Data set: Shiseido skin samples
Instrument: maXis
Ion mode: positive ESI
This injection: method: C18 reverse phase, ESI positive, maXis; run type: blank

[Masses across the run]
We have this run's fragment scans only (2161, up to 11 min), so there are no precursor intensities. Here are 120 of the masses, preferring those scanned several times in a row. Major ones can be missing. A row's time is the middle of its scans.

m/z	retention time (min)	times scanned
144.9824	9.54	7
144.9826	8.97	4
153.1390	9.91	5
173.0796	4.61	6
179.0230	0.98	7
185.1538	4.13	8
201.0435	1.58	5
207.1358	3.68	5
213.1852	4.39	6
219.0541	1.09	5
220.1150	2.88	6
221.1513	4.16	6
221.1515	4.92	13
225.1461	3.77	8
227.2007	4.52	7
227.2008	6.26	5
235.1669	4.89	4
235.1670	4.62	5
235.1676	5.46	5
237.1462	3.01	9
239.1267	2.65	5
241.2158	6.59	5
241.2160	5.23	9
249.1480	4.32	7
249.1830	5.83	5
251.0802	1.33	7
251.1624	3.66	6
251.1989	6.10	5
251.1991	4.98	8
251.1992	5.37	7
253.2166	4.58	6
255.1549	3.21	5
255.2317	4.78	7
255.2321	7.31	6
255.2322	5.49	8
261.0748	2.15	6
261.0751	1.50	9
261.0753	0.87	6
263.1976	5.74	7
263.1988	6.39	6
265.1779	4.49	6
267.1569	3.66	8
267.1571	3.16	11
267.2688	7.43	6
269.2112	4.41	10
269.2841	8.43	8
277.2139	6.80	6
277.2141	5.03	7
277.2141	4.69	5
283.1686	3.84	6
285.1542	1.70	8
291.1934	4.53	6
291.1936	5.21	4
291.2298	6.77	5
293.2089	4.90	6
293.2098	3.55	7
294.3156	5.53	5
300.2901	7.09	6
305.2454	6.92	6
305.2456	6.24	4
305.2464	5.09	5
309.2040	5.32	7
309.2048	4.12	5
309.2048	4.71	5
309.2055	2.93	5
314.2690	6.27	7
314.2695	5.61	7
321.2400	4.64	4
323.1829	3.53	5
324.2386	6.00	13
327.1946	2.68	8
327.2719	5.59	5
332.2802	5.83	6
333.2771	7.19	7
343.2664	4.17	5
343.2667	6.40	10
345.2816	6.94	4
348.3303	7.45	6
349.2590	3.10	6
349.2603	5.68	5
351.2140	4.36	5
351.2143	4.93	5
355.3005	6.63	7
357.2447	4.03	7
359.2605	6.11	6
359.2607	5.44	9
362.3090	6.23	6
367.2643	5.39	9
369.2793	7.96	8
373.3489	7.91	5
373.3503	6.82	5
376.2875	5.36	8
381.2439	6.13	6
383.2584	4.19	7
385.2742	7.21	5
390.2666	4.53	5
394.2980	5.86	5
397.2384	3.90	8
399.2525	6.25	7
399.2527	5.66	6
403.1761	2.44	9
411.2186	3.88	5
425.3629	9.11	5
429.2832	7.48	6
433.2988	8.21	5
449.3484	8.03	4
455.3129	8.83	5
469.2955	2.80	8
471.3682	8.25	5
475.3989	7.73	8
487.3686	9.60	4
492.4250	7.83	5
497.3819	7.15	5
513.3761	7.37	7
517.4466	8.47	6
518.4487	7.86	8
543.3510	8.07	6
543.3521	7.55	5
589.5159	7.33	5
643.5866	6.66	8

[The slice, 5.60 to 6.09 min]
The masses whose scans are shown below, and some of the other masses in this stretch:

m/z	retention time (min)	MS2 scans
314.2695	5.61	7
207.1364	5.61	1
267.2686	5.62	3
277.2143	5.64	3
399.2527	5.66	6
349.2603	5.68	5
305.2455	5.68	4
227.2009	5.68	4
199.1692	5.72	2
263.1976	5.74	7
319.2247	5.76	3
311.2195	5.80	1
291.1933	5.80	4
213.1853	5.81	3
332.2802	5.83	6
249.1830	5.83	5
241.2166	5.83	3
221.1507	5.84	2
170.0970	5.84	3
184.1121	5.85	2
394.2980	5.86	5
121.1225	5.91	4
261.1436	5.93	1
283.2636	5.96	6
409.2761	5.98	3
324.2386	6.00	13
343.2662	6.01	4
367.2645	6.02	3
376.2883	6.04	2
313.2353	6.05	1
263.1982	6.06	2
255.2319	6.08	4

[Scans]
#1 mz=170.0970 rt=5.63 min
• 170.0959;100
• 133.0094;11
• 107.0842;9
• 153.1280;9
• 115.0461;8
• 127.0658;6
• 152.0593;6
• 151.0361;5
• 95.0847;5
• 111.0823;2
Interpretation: Best ion formula, uncertain: C12H12N+.

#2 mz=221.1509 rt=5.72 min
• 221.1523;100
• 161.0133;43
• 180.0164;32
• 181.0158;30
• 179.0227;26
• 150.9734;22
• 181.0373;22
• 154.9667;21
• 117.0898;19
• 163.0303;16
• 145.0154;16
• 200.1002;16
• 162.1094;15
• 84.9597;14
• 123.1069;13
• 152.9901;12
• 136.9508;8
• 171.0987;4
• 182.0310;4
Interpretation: The ion is C12H22NaO2+. This ion alone may not settle the call. Much of the strong signal is not assigned to this ion.

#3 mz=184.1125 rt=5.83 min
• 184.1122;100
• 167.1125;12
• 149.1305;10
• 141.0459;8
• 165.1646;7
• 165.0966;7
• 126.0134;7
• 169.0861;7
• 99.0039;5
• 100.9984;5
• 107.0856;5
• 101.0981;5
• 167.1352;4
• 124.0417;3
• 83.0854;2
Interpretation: Not annotated.

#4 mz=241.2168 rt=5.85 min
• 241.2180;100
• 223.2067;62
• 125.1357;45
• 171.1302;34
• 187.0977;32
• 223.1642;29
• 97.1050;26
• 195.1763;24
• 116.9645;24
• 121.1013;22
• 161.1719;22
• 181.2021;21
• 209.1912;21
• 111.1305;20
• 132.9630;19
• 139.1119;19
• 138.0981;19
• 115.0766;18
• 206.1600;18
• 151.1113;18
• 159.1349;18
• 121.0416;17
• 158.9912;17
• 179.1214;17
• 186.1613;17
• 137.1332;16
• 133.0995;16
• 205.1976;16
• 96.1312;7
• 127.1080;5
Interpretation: Best ion formula, uncertain: C15H29O2+.

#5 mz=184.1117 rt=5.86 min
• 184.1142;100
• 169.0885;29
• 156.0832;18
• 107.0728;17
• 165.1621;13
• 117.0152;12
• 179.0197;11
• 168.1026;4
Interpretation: Best ion formula, uncertain: C13H14N+.

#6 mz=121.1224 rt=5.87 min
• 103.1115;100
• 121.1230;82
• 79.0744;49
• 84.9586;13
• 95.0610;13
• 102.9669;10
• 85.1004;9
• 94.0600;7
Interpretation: Losses from the precursor: H2O to 103.1115, C3H6 to 79.0744. By mass alone: 103.1115 C6H15O+.

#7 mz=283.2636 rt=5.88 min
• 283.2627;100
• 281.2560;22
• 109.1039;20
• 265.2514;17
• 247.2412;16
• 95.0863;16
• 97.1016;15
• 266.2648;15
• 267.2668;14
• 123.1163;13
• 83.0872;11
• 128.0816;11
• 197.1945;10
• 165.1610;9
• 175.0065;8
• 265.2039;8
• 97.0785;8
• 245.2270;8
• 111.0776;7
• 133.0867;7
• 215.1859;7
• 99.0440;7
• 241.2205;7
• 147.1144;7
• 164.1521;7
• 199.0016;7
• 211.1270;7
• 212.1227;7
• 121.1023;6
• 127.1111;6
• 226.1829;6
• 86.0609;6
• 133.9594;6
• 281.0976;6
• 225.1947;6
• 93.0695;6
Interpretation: Best ion formula, uncertain: C18H35O2+.

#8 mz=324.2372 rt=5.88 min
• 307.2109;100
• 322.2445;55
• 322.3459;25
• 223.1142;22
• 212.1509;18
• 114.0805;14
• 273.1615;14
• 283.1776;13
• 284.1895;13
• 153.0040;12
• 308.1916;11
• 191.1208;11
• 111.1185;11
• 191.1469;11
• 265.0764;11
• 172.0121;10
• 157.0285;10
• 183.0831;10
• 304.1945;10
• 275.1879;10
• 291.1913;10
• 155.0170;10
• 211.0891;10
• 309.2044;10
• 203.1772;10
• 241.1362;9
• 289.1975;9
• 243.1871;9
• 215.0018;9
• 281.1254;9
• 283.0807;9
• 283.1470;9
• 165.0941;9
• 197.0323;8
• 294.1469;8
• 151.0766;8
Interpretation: Losses from the precursor: NH3 to 307.2109. By mass alone: 111.1185 C8H15+.

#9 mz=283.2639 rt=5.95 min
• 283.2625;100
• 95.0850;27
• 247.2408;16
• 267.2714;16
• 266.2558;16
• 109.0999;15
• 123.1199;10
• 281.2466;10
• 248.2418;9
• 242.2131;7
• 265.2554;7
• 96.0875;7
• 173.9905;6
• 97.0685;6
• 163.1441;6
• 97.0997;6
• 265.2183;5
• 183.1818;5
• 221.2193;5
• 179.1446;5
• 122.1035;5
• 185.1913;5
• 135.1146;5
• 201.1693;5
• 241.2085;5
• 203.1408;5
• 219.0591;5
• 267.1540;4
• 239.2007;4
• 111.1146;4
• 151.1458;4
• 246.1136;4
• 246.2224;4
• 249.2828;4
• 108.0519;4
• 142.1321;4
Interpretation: The ion is C18H35O2+.

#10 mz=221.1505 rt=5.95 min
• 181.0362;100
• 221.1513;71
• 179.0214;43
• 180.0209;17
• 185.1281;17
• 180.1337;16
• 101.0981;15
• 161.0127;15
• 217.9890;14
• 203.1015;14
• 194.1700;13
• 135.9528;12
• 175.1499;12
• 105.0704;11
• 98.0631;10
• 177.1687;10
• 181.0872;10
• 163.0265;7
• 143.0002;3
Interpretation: Losses from the precursor: 2 H2O to 185.1281. By mass alone: 101.0981 C6H13O+.

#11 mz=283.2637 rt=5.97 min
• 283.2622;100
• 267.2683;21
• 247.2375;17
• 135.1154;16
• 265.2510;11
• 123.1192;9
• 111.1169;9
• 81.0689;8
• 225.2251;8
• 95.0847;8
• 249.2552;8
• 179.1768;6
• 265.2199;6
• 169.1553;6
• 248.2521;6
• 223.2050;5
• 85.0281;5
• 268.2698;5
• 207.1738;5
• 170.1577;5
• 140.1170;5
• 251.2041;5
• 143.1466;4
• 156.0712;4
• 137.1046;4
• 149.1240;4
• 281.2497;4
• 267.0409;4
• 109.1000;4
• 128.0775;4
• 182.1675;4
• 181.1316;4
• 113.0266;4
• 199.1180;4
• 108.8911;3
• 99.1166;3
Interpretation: The ion is C18H35O2+.

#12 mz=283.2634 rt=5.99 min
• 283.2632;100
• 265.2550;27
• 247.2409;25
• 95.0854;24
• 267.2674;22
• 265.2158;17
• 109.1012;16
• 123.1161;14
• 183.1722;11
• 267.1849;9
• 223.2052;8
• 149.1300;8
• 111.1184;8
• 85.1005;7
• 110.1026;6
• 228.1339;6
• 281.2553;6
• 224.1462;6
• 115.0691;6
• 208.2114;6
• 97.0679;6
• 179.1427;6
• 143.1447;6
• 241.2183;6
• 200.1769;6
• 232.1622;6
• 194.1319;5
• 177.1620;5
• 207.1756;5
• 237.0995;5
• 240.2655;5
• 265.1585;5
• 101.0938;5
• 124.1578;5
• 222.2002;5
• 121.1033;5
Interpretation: The ion is C18H35O2+.

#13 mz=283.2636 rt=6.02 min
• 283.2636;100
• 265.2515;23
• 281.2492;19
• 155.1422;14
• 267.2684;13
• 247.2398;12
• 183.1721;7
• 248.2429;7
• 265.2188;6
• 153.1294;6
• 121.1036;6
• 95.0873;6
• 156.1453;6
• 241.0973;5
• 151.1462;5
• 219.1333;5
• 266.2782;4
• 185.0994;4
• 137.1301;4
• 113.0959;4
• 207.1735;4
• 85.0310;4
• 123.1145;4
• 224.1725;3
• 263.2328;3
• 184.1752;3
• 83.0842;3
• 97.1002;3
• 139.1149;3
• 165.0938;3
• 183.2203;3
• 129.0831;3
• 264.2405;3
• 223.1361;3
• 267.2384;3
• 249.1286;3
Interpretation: The ion is C18H35O2+.

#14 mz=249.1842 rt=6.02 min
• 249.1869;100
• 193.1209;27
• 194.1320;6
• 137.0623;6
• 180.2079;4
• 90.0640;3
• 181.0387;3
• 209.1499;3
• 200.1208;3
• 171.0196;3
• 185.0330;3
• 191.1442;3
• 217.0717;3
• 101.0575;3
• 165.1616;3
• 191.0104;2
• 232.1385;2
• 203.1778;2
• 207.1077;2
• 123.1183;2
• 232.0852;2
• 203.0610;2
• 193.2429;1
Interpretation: Best ion formula, uncertain: C16H25O2+. A better scan would help confirm this. (p = 0.77).
Annotated peaks:
123.1183 = C9H15+ loss of C7H10O2
191.1442 = C13H19O+ loss of C3H6O
193.1209 = C12H17O2+ loss of C4H8
203.1778 = C15H23+ loss of CH2O2
249.1869 = C16H25O2+ (precursor)

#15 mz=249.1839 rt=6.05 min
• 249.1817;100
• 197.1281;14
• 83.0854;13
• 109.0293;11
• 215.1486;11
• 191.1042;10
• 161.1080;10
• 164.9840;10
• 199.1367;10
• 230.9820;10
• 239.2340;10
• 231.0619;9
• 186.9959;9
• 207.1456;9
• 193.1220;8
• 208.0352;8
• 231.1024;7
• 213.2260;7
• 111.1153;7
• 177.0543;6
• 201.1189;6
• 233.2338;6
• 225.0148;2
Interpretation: Losses from the precursor: C4H8 to 193.1220. By mass alone: 111.1153 C8H15+, 83.0854 C6H11+.

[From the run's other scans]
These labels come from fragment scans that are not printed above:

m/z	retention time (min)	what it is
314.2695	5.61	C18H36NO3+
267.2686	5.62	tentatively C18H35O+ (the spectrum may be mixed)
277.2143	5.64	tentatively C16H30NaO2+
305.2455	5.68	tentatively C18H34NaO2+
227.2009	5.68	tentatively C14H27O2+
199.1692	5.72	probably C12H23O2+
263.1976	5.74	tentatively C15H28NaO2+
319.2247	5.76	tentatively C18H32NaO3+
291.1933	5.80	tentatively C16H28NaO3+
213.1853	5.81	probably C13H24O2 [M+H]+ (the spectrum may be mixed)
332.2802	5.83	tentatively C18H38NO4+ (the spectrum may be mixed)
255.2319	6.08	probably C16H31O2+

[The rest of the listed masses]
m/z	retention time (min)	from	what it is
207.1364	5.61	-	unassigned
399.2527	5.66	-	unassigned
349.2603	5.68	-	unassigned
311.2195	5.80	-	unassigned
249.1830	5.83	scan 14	tentatively C16H25O2+
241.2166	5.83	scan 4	tentatively C15H29O2+
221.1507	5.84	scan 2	probably C12H22NaO2+ (the spectrum may be mixed)
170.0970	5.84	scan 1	tentatively C12H12N+
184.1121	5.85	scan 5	tentatively C13H14N+
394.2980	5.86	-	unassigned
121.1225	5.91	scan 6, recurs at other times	unassigned (perhaps background, or a peak's tail)
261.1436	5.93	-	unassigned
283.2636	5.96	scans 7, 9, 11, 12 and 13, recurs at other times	tentatively C18H35O2+ (perhaps background, or a peak's tail)
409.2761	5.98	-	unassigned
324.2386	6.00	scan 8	unassigned
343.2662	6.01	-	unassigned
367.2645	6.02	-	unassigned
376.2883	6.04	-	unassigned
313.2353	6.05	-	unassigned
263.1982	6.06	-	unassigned